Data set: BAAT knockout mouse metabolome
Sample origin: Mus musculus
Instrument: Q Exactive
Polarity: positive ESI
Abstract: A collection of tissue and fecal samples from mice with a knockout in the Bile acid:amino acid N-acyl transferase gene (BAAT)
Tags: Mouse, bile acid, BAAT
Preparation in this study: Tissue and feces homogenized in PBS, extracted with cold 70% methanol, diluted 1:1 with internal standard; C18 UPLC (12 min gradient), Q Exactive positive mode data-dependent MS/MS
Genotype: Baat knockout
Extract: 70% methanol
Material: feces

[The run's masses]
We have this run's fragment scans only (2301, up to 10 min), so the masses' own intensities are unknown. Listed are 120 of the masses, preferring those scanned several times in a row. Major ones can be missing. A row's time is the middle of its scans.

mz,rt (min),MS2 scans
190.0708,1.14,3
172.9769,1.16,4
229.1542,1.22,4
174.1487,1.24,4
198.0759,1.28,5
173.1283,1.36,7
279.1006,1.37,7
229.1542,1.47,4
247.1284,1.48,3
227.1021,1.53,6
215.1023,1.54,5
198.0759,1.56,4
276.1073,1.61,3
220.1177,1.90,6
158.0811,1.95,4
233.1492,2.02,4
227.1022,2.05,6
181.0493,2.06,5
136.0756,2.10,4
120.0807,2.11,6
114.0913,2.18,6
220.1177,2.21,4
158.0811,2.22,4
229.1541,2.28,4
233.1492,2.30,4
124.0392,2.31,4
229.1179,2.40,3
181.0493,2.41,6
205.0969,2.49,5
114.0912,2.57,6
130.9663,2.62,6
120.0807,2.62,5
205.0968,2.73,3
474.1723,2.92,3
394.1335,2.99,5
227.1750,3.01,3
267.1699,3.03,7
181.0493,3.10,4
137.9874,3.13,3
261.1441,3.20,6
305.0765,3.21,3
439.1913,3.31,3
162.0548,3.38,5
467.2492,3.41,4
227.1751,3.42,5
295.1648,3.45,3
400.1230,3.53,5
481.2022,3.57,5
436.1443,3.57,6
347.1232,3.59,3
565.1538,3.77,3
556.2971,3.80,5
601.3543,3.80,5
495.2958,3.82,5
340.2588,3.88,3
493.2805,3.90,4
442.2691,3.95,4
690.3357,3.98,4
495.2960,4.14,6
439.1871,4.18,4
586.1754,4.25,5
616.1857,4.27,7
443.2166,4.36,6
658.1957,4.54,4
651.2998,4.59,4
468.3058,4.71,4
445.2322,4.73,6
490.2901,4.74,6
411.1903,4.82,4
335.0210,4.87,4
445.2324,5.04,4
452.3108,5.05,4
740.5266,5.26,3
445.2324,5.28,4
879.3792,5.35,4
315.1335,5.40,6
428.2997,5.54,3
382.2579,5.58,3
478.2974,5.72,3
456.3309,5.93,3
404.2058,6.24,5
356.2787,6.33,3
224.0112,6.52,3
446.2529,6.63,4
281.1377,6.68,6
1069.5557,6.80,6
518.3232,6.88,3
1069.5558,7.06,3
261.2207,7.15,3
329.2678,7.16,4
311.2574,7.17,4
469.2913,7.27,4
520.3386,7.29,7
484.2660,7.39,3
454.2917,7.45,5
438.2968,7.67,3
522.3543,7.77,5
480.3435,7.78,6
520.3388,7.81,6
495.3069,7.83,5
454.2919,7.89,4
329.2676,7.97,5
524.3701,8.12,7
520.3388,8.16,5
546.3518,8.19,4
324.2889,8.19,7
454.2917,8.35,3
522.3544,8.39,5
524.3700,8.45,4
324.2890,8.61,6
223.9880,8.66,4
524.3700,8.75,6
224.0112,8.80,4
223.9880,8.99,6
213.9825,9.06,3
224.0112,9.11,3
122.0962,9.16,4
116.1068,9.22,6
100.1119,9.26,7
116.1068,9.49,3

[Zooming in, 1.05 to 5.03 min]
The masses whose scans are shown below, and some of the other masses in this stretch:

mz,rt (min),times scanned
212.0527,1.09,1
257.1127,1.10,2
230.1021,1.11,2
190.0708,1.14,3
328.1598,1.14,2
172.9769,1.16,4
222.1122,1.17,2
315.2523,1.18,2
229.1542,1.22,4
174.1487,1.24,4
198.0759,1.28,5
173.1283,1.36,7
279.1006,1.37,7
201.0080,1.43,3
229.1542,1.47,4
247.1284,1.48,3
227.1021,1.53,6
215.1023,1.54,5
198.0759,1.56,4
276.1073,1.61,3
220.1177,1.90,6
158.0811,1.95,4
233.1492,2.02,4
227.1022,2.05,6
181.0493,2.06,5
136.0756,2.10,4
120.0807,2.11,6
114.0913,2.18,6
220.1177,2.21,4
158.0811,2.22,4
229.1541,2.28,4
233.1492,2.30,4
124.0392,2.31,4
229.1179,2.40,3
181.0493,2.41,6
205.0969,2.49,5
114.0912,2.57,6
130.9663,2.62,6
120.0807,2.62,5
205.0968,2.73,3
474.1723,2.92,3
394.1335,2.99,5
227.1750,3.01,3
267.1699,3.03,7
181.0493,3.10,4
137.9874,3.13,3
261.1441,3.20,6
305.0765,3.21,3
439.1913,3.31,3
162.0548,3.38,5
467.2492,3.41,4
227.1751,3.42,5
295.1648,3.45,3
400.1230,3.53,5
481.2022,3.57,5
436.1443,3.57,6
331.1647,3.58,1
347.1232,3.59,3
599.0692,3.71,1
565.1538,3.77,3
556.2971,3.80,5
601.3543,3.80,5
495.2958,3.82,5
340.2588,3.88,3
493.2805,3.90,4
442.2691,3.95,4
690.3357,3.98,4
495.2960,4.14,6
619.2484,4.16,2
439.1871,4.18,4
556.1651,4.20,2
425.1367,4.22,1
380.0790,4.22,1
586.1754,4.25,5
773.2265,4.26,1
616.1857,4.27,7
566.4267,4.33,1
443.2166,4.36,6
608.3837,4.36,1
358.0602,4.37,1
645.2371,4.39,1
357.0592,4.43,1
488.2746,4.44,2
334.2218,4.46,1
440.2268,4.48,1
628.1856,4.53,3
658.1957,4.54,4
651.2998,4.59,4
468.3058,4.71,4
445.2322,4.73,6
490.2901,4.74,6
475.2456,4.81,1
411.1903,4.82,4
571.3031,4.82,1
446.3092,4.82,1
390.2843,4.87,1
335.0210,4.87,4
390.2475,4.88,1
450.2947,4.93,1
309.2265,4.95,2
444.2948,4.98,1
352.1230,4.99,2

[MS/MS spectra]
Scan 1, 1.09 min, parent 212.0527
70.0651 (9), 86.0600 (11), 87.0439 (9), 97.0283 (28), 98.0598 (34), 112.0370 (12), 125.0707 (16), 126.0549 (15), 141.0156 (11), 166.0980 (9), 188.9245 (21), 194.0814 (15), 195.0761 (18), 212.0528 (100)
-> [M+Na]+ of C7H11NO5; best candidate, uncertain: 4-(1-carboxyethylamino)-4-oxobutanoic acid, CC(NC(=O)CCC(=O)O)C(=O)O. Class: Carboxylic acids and derivatives. This ion alone may not settle the call.
Assigned peaks:
  70.0651 C4H8N+ loss of C3H3NaO5
  86.0600 C4H8NO+ loss of C3H3NaO4
  87.0439 C4H7O2+ loss of C3H4NNaO3
  97.0283 C5H5O2+ loss of C2H6NNaO3
  98.0598 C5H8NO+ loss of C2H3NaO4
  112.0370 C3H7NNaO2+ loss of C4H4O3
  126.0549 C6H8NO2+ loss of CH3NaO3
  141.0156 C4H6NaO4+ loss of C3H5NO
  212.0528 precursor

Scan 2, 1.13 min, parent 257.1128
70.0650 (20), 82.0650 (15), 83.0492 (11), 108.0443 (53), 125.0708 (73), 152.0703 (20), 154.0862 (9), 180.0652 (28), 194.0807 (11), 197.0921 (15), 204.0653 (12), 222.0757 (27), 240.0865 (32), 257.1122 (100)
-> Ion C11H17N2O5+, likely [M+H]+ of C11H16N2O5; structure open.
Assigned peaks:
  70.0650 C4H8N+ loss of C7H9NO5
  82.0650 C5H8N+ loss of C6H9NO5
  83.0492 C5H7O+ loss of C6H10N2O4
  108.0443 C6H6NO+ loss of C5H11NO4
  125.0708 C6H9N2O+ loss of C5H8O4
  152.0703 C8H10NO2+ loss of C3H7NO3
  154.0862 C8H12NO2+ loss of C3H5NO3
  180.0652 C9H10NO3+ loss of C2H7NO2
  194.0807 C10H12NO3+ loss of CH5NO2
  197.0921 C9H13N2O3+ loss of C2H4O2
  204.0653 C11H10NO3+ loss of 2 H2O + NH3
  222.0757 C11H12NO4+ loss of H2O + NH3
  240.0865 C11H14NO5+ loss of NH3
  257.1122 precursor
Candidates for C11H16N2O5 [M+H]+, with the chance of each:
  1-(beta-Ribofuranosyl)-1,4-dihydronicotinamide, NC(=O)C1=CN(C2OC(CO)C(O)C2O)C=CC1 46%
  NC(=O)C1(C2OC(CO)C(O)C2O)C=CC=CN1 6%
  NC(=O)C1=CN(C2(O)COC(CO)C2O)C=CC1 4%
  not listed 44%

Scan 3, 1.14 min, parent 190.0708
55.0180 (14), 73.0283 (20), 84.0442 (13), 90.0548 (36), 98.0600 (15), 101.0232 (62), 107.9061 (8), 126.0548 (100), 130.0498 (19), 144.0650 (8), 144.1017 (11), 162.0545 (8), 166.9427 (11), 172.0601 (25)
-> Appears at about the same time as scan 1, and together they fit one molecule, C7H11NO5, as [M+Na]+ there and [M+H]+ here. That would make the ion C7H12NO5+.
Assigned peaks:
  55.0180 C3H3O+ loss of C4H9NO4
  73.0283 C3H5O2+ loss of C4H7NO3
  84.0442 C4H6NO+ loss of C3H6O4
  90.0548 C3H8NO2+ loss of C4H4O3
  98.0600 C5H8NO+ loss of C2H4O4
  101.0232 C4H5O3+ loss of C3H7NO2
  126.0548 C6H8NO2+ loss of CH2O2 + H2O
  130.0498 C5H8NO3+ loss of C2H4O2
  144.0650 C6H10NO3+ loss of CH2O2
  172.0601 C7H10NO4+ loss of H2O

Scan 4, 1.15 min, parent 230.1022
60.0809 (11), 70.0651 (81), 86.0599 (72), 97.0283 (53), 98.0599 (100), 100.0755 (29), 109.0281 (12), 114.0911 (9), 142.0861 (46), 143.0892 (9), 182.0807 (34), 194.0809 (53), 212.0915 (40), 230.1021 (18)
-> Tentative composition C10H16NO5+.
Assigned peaks:
  60.0809 C3H10N+ loss of C7H6O5
  70.0651 C4H8N+ loss of C6H8O5
  86.0599 C4H8NO+ loss of C6H8O4
  97.0283 C5H5O2+ loss of C5H11NO3
  98.0599 C5H8NO+ loss of C5H8O4
  100.0755 C5H10NO+ loss of C5H6O4
  109.0281 C6H5O2+ loss of C4H11NO3
  114.0911 C6H12NO+ loss of C4H4O4
  142.0861 C7H12NO2+ loss of C3H4O3
  182.0807 C9H12NO3+ loss of CH4O2
  194.0809 C10H12NO3+ loss of 2 H2O
  212.0915 C10H14NO4+ loss of H2O
  230.1021 precursor

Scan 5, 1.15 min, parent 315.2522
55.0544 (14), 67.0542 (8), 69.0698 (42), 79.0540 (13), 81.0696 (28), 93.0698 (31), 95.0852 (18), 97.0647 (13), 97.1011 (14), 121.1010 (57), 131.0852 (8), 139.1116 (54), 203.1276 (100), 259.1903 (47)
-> Dibutyl sebacate, C18H34O4, [M+H]+, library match (level 2). SMILES CCCCOC(=O)CCCCCCCCC(=O)OCCCC No standard was run, so an isomer is possible. Belongs to Lipids and lipid-like molecules > Fatty Acyls.
Assigned peaks:
  55.0544 C4H7+
  67.0542 C5H7+
  69.0698 C5H9+
  79.0540 C6H7+
  81.0696 C6H9+
  93.0698 C7H9+
  95.0852 C7H11+
  97.0647 C6H9O+
  97.1011 C7H13+
  121.1010 C9H13+
  131.0852 C10H11+
  139.1116 C9H15O+ loss of C9H20O3
  203.1276 C10H19O4+ loss of C8H16
  259.1903 C14H27O4+ (piece *OC(=O)CCCCCCCCC(=O)OCCCC)

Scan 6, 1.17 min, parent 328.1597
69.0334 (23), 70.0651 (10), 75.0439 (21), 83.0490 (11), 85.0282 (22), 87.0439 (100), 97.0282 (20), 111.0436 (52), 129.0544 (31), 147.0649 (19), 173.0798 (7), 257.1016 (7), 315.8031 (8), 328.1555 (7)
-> Composition C12H26NO9+; not identified further.
Assigned peaks:
  69.0334 C4H5O+
  75.0439 C3H7O2+
  83.0490 C5H7O+
  85.0282 C4H5O2+
  87.0439 C4H7O2+
  97.0282 C5H5O2+
  111.0436 C6H7O2+
  129.0544 C6H9O3+
  147.0649 C6H11O4+ loss of C6H15NO5
  173.0798 C8H13O4+
  257.1016 C12H17O6+

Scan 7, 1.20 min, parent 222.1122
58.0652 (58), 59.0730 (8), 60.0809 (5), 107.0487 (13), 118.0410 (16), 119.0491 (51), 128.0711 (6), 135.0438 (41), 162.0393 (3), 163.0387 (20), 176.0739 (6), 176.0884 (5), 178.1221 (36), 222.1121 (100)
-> Composition C12H16NO3+; not identified further.
Assigned peaks:
  58.0652 C3H8N+ loss of C9H8O3
  60.0809 C3H10N+ loss of C9H6O3
  107.0487 C7H7O+ loss of C5H9NO2
  118.0410 C8H6O+•
  119.0491 C8H7O+ loss of C4H9NO2
  128.0711 C6H10NO2+ loss of C6H6O
  135.0438 C8H7O2+ loss of C4H9NO
  163.0387 C9H7O3+ loss of C3H9N
  178.1221 C11H16NO+ loss of CO2
  222.1121 precursor

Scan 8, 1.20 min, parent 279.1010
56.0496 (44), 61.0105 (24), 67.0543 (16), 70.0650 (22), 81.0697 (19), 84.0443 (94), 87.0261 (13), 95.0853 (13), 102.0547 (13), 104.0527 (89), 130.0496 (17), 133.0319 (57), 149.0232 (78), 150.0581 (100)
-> Formula C10H18N2O5S, ion [M+H]+. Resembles gamma-Glutamylmethionine (CSCCC(N=C(O)CCC(N)C(=O)O)C(=O)O) but not peak for peak; possibly an isomer.
Assigned peaks:
  56.0496 C3H6N+
  61.0105 C2H5S+
  84.0443 C4H6NO+ loss of C6H13NO4S
  87.0261 C4H7S+ loss of C6H12N2O5
  102.0547 C4H8NO2+ loss of C6H11NO3S
  104.0527 C4H10NS+ loss of C6H9NO5
  130.0496 C5H8NO3+ loss of C5H11NO2S
  133.0319 C5H9O2S+ loss of C5H10N2O3
  149.0232 C8H5O3+
  150.0581 C5H12NO2S+ loss of C5H7NO3

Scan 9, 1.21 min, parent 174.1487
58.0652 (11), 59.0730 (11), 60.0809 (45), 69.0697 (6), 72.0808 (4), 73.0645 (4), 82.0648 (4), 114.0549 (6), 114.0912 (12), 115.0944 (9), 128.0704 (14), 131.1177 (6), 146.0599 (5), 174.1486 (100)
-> Composition C9H20NO2+; not identified further. Class: Carboxylic acids and derivatives.
Assigned peaks:
  58.0652 C3H8N+ loss of C6H12O2
  60.0809 C3H10N+ loss of C6H10O2
  69.0697 C5H9+ loss of C4H11NO2
  72.0808 C4H10N+ loss of C5H10O2
  73.0645 C4H9O+ loss of C5H11NO
  82.0648 C5H8N+
  114.0912 C6H12NO+ loss of C3H8O
  174.1486 precursor

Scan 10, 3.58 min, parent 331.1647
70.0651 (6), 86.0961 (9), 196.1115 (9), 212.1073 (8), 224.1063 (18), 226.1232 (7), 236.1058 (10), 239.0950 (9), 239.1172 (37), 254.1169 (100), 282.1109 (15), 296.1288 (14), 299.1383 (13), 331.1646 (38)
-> Ion C18H23N2O4+, likely [M+H]+ of C18H22N2O4; structure open. This scan alone may not settle the call.
Assigned peaks:
  70.0651 C4H8N+
  86.0961 C5H12N+
  196.1115 C14H14N+ loss of C4H9NO4
  212.1073 C14H14NO+ loss of C4H9NO3
  224.1063 C15H14NO+ loss of C3H9NO3
  226.1232 C15H16NO+ loss of C3H7NO3
  236.1058 C16H14NO+
  239.1172 C15H15N2O+ loss of C3H8O3
  254.1169 C16H16NO2+ loss of C2H7NO2
  299.1383 C17H19N2O3+ loss of CH4O
  331.1646 precursor

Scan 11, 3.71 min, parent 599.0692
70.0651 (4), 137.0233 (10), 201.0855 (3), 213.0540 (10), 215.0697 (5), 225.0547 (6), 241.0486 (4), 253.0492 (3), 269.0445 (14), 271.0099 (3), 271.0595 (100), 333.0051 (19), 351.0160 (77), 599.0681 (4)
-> Ion C24H23O16S+, likely [M+H]+ of C24H22O16S; structure open.
Assigned peaks:
  137.0233 C7H5O3+
  213.0540 C13H9O3+
  215.0697 C13H11O3+
  225.0547 C14H9O3+
  269.0445 C15H9O5+
  271.0595 C15H11O5+
  333.0051 C15H9O7S+
  351.0160 C15H11O8S+
  599.0681 precursor

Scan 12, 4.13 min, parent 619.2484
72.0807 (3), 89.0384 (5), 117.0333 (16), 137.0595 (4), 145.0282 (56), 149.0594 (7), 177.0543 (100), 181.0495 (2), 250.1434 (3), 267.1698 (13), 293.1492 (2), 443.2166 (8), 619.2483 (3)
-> Ion C30H39N2O12+, likely [M+H]+ of C30H38N2O12; structure open.
Assigned peaks:
  89.0384 C7H5+
  117.0333 C8H5O+
  145.0282 C9H5O2+
  149.0594 C9H9O2+
  177.0543 C10H9O3+
  267.1698 C14H23N2O3+
  443.2166 C24H31N2O6+ loss of C6H8O6
  619.2483 precursor

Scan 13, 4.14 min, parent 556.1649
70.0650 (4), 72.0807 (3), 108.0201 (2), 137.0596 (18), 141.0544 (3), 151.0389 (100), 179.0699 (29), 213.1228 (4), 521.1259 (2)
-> Ion C24H30NO14+, likely [M+NH4]+ of C24H26O14; structure open.
Assigned peaks:
  137.0596 C8H9O2+
  151.0389 C8H7O3+
  179.0699 C10H11O3+
Candidates for C24H26O14 [M+NH4]+, with the chance of each:
  Tarenninoside C, COc1cc(C(=O)OCC2OC(OC3OC=C(C(=O)O)C4CC=C(C(=O)O)C34)C(O)C(O)C2O)ccc1O 6%
  Tarenninoside G, COc1cc(C(=O)OC2C(O)C(CO)OC(OC3OC=C(C(=O)O)C4CC=C(C(=O)O)C34)C2O)ccc1O 4%
  not listed 90%

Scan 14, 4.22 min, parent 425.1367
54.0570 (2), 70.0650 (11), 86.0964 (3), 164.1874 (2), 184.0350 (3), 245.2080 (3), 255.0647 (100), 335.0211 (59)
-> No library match. Candidate ion formulas, none certain: C19H25N2O7S+ 0.23; C22H22ClN4O3+ 0.23. By mass alone: 70.0650 C4H8N+.

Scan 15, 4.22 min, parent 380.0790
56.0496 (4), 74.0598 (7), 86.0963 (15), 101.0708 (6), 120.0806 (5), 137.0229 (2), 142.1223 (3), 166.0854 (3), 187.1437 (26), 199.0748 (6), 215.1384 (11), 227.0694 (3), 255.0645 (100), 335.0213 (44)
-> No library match. Candidate ion formulas, none certain: C17H18NO7S+ 0.61. If right, neutral C17H17NO7S, [M+H]+. Under C17H18NO7S+: assigned product ions: 335.0213 C15H11O7S+, 255.0645 C15H11O4+, 199.0748 C13H11O2+, 120.0806 C8H10N+, 86.0963 C5H12N+, 74.0598 C3H8NO+, 56.0496 C3H6N+. Precursor loses C2H7N to 335.0213.

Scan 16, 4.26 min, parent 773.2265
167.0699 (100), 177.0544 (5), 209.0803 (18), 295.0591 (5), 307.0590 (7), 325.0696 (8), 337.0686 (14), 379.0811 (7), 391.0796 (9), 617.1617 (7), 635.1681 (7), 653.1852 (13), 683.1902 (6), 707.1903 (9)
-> Ion C37H41O18+, likely [M+H]+ of C37H40O18; structure open. Class: Flavonoids.
Assigned peaks:
  167.0699 C9H11O3+
  177.0544 C10H9O3+
  209.0803 C11H13O4+
  295.0591 C17H11O5+
  307.0590 C18H11O5+
  325.0696 C18H13O6+
  379.0811 C21H15O7+
  391.0796 C22H15O7+
  653.1852 C33H33O14+ loss of C4H8O4

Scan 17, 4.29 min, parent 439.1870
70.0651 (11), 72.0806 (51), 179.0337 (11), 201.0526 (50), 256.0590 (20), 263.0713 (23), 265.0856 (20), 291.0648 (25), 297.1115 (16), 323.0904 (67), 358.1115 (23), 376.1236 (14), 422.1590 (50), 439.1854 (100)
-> Tentative composition C24H27N2O6+. This scan alone may not settle the call.
Assigned peaks:
  70.0651 C4H8N+
  72.0806 C4H10N+
  179.0337 C9H7O4+
  256.0590 C14H10NO4+ loss of C10H17NO2
  265.0856 C17H13O3+ loss of C7H14N2O3
  291.0648 C18H11O4+ loss of C6H16N2O2
  297.1115 C18H17O4+ loss of C6H10N2O2
  323.0904 C19H15O5+ loss of C5H12N2O
  422.1590 C24H24NO6+ loss of NH3
  439.1854 precursor

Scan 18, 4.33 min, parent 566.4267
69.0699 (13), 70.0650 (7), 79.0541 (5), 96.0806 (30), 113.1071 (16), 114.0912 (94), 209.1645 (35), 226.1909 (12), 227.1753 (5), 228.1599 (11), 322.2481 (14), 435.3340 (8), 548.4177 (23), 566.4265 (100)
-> Tentative composition C30H56N5O5+.
Assigned peaks:
  69.0699 C5H9+
  70.0650 C4H8N+
  79.0541 C6H7+
  96.0806 C6H10N+
  113.1071 C6H13N2+
  114.0912 C6H12NO+
  209.1645 C12H21N2O+
  226.1909 C12H24N3O+
  227.1753 C12H23N2O2+
  228.1599 C12H22NO3+
  322.2481 C18H32N3O2+
  548.4177 C30H54N5O4+ loss of H2O
  566.4265 precursor
Candidates for C30H55N5O5 [M+H]+, with the chance of each:
  O=C1CCCCCNC(=O)CCCCCNC(=O)CCCCCNC(=O)CCCCCNC(=O)CCCCCN1 48%
  not listed 52%

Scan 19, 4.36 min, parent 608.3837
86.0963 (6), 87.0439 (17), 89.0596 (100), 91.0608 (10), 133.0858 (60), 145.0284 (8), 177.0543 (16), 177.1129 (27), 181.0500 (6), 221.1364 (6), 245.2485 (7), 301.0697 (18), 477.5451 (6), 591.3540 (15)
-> Likely HO-PEG13-OH, OCCOCCOCCOCCOCCOCCOCCOCCOCCOCCOCCOCCOCCO (C26H54O14, [M+NH4]+). Class: Organooxygen compounds.
Assigned peaks:
  87.0439 C4H7O2+
  89.0596 C4H9O2+ (piece *CCOCCO)
  133.0858 C6H13O3+ (piece *CCOCCOCCO)
  145.0284 C9H5O2+
  177.0543 C10H9O3+
  181.0500 C9H9O4+
Candidates for C26H54O14 [M+NH4]+, with the chance of each:
  HO-PEG13-OH, OCCOCCOCCOCCOCCOCCOCCOCCOCCOCCOCCOCCOCCO 81%
  not listed 19%

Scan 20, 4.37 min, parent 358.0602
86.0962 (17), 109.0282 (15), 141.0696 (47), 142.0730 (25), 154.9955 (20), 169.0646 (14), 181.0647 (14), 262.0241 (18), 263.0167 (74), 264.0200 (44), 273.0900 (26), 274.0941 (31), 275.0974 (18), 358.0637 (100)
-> Reads as metal adduct ion.

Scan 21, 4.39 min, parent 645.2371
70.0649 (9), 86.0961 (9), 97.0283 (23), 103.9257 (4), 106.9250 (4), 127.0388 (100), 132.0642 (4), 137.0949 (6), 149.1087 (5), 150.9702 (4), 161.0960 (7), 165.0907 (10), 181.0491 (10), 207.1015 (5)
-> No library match. No confident formula. By mass alone: 127.0388 C6H7O3+, 97.0283 C5H5O2+, 86.0961 C5H12N+, 70.0649 C4H8N+.

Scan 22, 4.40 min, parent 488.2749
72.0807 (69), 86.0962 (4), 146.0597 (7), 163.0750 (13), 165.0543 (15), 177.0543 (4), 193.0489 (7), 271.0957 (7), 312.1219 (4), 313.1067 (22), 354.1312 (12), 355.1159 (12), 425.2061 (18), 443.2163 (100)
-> Tentative composition C26H38N3O6+. This ion alone may not settle the call.
Assigned peaks:
  72.0807 C4H10N+
  86.0962 C5H12N+
  146.0597 C9H8NO+
  163.0750 C10H11O2+
  165.0543 C9H9O3+
  177.0543 C10H9O3+
  193.0489 C10H9O4+
  271.0957 C16H15O4+
  312.1219 C18H18NO4+ loss of C8H20N2O2
  313.1067 C18H17O5+ loss of C8H21N3O
  425.2061 C24H29N2O5+
  443.2163 C24H31N2O6+ loss of C2H7N

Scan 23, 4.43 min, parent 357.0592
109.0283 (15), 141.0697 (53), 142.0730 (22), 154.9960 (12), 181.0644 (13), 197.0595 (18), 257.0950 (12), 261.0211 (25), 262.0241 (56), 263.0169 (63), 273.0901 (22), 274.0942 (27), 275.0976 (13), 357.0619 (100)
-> Likely calcium adduct ion: CaC13H16N3O5Na+.

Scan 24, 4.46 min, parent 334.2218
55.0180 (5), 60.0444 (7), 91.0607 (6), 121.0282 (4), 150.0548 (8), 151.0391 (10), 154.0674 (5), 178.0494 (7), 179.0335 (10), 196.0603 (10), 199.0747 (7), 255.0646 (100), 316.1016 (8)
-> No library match. No confident formula. By mass alone: 60.0444 C2H6NO+, 55.0180 C3H3O+.

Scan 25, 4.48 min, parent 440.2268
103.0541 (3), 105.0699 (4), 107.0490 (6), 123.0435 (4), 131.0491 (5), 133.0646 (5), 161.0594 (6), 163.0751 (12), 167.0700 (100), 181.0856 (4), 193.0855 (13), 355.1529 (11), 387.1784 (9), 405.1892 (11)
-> [M+NH4]+ of C22H30O8; best candidate, uncertain: 5,5'-Dimethoxysecoisolariciresinol, COc1cc(CC(CO)C(CO)Cc2cc(OC)c(O)c(OC)c2)cc(OC)c1O. Class: Dibenzylbutane lignans.
Assigned peaks:
  105.0699 C8H9+
  107.0490 C7H7O+
  131.0491 C9H7O+
  133.0646 C9H9O+
  161.0594 C10H9O2+
  163.0751 C10H11O2+
  167.0700 C9H11O3+
  193.0855 C11H13O3+
  355.1529 C21H23O5+
  387.1784 C22H27O6+ loss of 2 H2O + NH3
  405.1892 C22H29O7+ loss of H2O + NH3
Candidates for C22H30O8 [M+NH4]+, with the chance of each:
  5,5'-Dimethoxysecoisolariciresinol, COc1cc(CC(CO)C(CO)Cc2cc(OC)c(O)c(OC)c2)cc(OC)c1O 53%
  not listed 47%

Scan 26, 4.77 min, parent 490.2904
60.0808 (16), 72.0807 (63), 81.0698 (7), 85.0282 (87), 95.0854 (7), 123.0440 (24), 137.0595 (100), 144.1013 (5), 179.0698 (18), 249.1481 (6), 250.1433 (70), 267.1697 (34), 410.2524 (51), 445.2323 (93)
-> Tentative composition C26H40N3O6+. This spectrum alone may not be enough to confirm it.
Assigned peaks:
  60.0808 C3H10N+
  72.0807 C4H10N+
  81.0698 C6H9+
  85.0282 C4H5O2+
  95.0854 C7H11+
  123.0440 C7H7O2+
  137.0595 C8H9O2+
  144.1013 C7H14NO2+
  179.0698 C10H11O3+
  249.1481 C15H21O3+
  250.1433 C14H20NO3+
  267.1697 C14H23N2O3+
  410.2524 C22H36NO6+ loss of C4H4N2
  445.2323 C24H33N2O6+ loss of C2H7N

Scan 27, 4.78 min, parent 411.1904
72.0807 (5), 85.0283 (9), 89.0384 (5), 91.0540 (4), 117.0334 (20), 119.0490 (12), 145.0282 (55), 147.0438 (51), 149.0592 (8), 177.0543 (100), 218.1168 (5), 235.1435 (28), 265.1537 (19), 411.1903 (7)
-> Likely COc1cc(C=CC(=O)NCCCCNC(=O)C=Cc2ccc(O)cc2)ccc1O (C23H26N2O5, [M+H]+).
Assigned peaks:
  72.0807 C4H10N+
  85.0283 C4H5O2+
  89.0384 C7H5+
  117.0334 C8H5O+
  119.0490 C8H7O+ (piece *C=Cc1ccc(O)cc1)
  145.0282 C9H5O2+
  147.0438 C9H7O2+ coumaroyl acylium
  149.0592 C9H9O2+
  177.0543 C10H9O3+ feruloyl acylium
  218.1168 C13H16NO2+ (piece *CCCCNC(=O)C=Cc1ccc(O)cc1)
  235.1435 C13H19N2O2+ (piece *NCCCCNC(=O)C=Cc1ccc(O)cc1)
  265.1537 C14H21N2O3+ loss of C9H6O2
  411.1903 precursor
Candidates for C23H26N2O5 [M+H]+, with the chance of each:
  COc1cc(C=CC(=O)NCCCCNC(=O)C=Cc2ccc(O)cc2)ccc1O 73%
  Coumaroyl feruloylputrescine, COc1cc(C=CC(=O)N(CCCCN)C(=O)C=Cc2ccc(O)cc2)ccc1O 4%
  not listed 23%

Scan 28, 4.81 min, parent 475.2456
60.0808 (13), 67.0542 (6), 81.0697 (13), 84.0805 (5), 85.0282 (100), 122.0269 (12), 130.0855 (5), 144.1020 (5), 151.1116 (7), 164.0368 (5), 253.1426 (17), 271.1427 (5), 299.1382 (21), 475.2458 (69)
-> Ion C22H39N2O7S+, likely [M+H]+ of C22H38N2O7S; structure open.
Assigned peaks:
  60.0808 C3H10N+
  67.0542 C5H7+
  81.0697 C6H9+
  84.0805 C5H10N+
  85.0282 C4H5O2+
  122.0269 C3H8NO2S+
  130.0855 C6H12NO2+
  144.1020 C7H14NO2+
  151.1116 C10H15O+
  164.0368 C5H10NO3S+
  253.1426 C14H21O4+
  475.2458 precursor
Candidates for C22H38N2O7S [M+H]+, with the chance of each:
  CCCCCC=CC(CC(=O)OC(CC(=O)[O-])C[N+](C)(C)C)SCC(NC(C)=O)C(=O)O (in silico) 15%
  not listed 85%

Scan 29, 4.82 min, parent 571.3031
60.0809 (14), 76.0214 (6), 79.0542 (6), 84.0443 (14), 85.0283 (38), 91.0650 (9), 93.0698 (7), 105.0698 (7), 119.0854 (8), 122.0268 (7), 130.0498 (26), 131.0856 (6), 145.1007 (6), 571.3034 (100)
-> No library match. Candidate ion formulas, none certain: C28H47N2O8S+ 0.44. By mass alone: 145.1007 C11H13+, 131.0856 C10H11+, 130.0498 C5H8NO3+, 119.0854 C9H11+, 105.0698 C8H9+, 93.0698 C7H9+, 85.0283 C4H5O2+, 84.0443 C4H6NO+, 79.0542 C6H7+, 60.0809 C3H10N+. Often a marker: 85.0283 (the acylcarnitine marker), 84.0443 (glutamate or glutamine fragment); isomers are possible.

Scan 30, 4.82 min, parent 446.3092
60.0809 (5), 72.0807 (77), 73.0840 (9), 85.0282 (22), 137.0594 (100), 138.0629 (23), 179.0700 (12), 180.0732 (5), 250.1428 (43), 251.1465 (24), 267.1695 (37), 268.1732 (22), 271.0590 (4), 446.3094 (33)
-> Ion C23H44NO7+, likely [M+H]+ of C23H43NO7; structure open.
Assigned peaks:
  60.0809 C3H10N+
  72.0807 C4H10N+
  85.0282 C4H5O2+
  137.0594 C8H9O2+
  179.0700 C10H11O3+
  446.3094 precursor

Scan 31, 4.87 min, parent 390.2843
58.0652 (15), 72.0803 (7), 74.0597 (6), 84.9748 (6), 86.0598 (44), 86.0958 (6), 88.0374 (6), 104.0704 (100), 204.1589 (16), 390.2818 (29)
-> Tentative composition C20H40NO6+. This scan alone may not settle the call.
Assigned peaks:
  58.0652 C3H8N+
  72.0803 C4H10N+
  74.0597 C3H8NO+
  86.0598 C4H8NO+
  86.0958 C5H12N+
  104.0704 C4H10NO2+
  204.1589 C10H22NO3+ loss of C10H18O3
  390.2818 precursor

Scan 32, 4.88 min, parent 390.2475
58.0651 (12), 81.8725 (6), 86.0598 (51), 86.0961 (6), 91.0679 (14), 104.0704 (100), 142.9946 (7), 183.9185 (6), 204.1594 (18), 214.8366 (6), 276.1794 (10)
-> Tentative composition C19H36NO7+.
Assigned peaks:
  58.0651 C3H8N+
  86.0598 C4H8NO+
  86.0961 C5H12N+
  104.0704 C4H10NO2+
  204.1594 C10H22NO3+ loss of C9H14O4
  276.1794 C13H26NO5+ loss of C6H10O2

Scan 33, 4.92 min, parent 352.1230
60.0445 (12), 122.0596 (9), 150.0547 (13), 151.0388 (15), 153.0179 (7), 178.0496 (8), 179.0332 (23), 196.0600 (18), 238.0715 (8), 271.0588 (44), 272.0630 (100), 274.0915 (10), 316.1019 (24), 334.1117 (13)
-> Ion C13H22NO10+, likely [M+H]+ of C13H21NO10; structure open.

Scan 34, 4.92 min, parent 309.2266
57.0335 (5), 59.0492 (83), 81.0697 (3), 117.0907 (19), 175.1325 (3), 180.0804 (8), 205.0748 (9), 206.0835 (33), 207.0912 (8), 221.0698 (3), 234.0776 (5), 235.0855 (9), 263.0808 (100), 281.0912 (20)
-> Ion C15H33O6+, likely [M+H]+ of C15H32O6; structure open.

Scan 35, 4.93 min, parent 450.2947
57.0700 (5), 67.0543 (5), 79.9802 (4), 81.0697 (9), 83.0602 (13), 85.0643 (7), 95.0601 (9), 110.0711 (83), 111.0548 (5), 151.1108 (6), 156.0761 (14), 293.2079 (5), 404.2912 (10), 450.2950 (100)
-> Ion C24H40N3O5+, likely [M+H]+ of C24H39N3O5; structure open.
Assigned peaks:
  57.0700 C4H9+
  67.0543 C5H7+
  81.0697 C6H9+
  83.0602 C4H7N2+
  85.0643 C5H9O+
  95.0601 C5H7N2+
  110.0711 C5H8N3+
  111.0548 C5H7N2O+
  151.1108 C10H15O+
  156.0761 C6H10N3O2+
  404.2912 C23H38N3O3+ loss of CH2O2
  450.2950 precursor

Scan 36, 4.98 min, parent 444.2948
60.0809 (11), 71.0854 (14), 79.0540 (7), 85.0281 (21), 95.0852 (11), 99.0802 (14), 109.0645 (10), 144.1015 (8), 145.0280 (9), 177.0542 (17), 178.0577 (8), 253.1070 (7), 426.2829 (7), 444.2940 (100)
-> Ion C23H42NO7+, likely [M+H]+ of C23H41NO7; structure open.
Assigned peaks:
  60.0809 C3H10N+
  71.0854 C5H11+
  79.0540 C6H7+
  85.0281 C4H5O2+
  95.0852 C7H11+
  99.0802 C6H11O+
  109.0645 C7H9O+
  144.1015 C7H14NO2+
  145.0280 C9H5O2+
  177.0542 C10H9O3+
  426.2829 C23H40NO6+ loss of H2O
  444.2940 precursor

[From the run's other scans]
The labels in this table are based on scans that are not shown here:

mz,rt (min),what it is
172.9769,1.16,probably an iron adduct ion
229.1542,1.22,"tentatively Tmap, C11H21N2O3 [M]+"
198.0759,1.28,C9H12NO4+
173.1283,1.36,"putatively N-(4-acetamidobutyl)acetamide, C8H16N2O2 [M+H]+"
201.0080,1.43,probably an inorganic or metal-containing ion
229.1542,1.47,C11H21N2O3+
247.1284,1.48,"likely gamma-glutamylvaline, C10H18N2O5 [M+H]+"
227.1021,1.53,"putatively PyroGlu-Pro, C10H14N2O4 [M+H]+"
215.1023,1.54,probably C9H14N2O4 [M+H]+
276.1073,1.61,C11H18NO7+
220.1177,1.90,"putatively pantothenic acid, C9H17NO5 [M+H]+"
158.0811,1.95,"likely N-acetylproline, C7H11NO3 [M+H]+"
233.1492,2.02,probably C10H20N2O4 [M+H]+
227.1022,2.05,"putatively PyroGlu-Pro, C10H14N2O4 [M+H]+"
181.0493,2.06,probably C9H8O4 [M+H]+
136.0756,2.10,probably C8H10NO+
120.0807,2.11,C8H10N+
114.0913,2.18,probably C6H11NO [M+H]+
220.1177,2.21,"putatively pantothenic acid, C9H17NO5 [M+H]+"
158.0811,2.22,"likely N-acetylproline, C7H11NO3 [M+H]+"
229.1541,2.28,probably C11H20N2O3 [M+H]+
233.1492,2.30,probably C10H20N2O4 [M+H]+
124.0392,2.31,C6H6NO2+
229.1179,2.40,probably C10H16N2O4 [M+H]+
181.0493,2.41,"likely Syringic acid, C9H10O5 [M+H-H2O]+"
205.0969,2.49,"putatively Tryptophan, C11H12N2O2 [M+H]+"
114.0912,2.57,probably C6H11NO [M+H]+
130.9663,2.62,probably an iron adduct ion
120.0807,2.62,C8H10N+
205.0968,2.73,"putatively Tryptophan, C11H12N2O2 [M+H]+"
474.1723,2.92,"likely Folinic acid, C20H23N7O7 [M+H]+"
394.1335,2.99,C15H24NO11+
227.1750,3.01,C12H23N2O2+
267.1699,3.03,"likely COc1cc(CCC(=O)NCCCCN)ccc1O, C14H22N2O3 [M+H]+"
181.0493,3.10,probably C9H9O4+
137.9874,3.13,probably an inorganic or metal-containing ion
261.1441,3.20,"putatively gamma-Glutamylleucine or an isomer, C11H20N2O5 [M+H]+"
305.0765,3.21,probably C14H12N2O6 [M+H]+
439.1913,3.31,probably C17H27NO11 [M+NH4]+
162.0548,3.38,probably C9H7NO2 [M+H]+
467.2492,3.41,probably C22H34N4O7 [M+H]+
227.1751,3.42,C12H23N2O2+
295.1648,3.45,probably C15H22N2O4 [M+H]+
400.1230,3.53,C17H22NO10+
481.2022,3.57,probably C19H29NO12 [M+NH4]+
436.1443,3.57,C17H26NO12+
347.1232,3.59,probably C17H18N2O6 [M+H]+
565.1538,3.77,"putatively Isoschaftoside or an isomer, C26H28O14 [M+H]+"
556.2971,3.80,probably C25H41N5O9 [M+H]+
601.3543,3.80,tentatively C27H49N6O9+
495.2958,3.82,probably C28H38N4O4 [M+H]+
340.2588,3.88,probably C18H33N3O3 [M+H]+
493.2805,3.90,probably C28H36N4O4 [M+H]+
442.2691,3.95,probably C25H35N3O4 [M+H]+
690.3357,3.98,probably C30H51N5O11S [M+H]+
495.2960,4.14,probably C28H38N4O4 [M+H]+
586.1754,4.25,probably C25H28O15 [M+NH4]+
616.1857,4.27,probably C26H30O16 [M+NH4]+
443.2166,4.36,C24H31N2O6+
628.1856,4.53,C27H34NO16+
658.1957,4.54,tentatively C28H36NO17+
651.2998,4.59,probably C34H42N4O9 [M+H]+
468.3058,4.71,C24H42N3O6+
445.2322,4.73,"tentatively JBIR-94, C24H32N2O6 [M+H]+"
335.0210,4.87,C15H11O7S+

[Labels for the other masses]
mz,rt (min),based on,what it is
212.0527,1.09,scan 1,"tentatively 4-(1-carboxyethylamino)-4-oxobutanoic acid, C7H11NO5 [M+Na]+"
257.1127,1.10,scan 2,probably C11H16N2O5 [M+H]+
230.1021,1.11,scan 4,tentatively C10H16NO5+
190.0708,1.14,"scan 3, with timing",probably [M+H]+ of the molecule that gives 212.0527 (tentatively 4-(1-carboxyethylamino)-4-oxobutanoic acid)
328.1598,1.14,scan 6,C12H26NO9+
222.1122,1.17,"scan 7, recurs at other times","C12H16NO3+ (perhaps background, or a peak's tail)"
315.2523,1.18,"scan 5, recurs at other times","putatively Dibutyl sebacate, C18H34O4 [M+H]+, usually a lab contaminant (perhaps background, or a peak's tail)"
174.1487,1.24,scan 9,C9H20NO2+
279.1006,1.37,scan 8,"tentatively gamma-Glutamylmethionine or an isomer, C10H18N2O5S [M+H]+"
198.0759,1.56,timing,probably [M+H-NH3]+ of the molecule that gives 215.1023 (C9H14N2O4)
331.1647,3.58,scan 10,probably C18H22N2O4 [M+H]+
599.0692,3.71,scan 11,probably C24H22O16S [M+H]+
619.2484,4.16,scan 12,probably C30H38N2O12 [M+H]+
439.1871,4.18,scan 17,tentatively C24H27N2O6+
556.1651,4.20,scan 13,probably C24H26O14 [M+NH4]+
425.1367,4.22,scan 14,no label
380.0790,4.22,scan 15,no label
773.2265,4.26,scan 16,probably C37H40O18 [M+H]+
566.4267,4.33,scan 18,tentatively C30H56N5O5+
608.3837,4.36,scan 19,"likely HO-PEG13-OH, C26H54O14 [M+NH4]+, usually a lab contaminant"
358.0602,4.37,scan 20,probably a metal adduct ion
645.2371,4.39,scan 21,no label
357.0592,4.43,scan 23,probably a calcium adduct ion
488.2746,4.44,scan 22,tentatively C26H38N3O6+
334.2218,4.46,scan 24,no label
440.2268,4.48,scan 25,"tentatively 5,5'-Dimethoxysecoisolariciresinol, C22H30O8 [M+NH4]+"
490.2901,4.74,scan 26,tentatively C26H40N3O6+
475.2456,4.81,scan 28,probably C22H38N2O7S [M+H]+
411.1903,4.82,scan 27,"likely COc1cc(C=CC(=O)NCCCCNC(=O)C=Cc2ccc(O)cc2)ccc1O, C23H26N2O5 [M+H]+"
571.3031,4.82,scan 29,no label
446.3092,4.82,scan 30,probably C23H43NO7 [M+H]+
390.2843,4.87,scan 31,tentatively C20H40NO6+
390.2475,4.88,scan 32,tentatively C19H36NO7+
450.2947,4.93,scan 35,probably C24H39N3O5 [M+H]+
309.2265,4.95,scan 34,probably C15H32O6 [M+H]+
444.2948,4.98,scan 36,probably C23H41NO7 [M+H]+
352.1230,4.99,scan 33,probably C13H21NO10 [M+H]+

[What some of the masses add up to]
- At 1.09 min, 2 masses probably come from one molecule, tentatively 4-(1-carboxyethylamino)-4-oxobutanoic acid (C7H11NO5): 212.0527 [M+Na]+ and 190.0708 [M+H]+.
- At 1.54 min, 2 masses probably come from one molecule, C9H14N2O4: 215.1023 [M+H]+ and 198.0759 [M+H-NH3]+.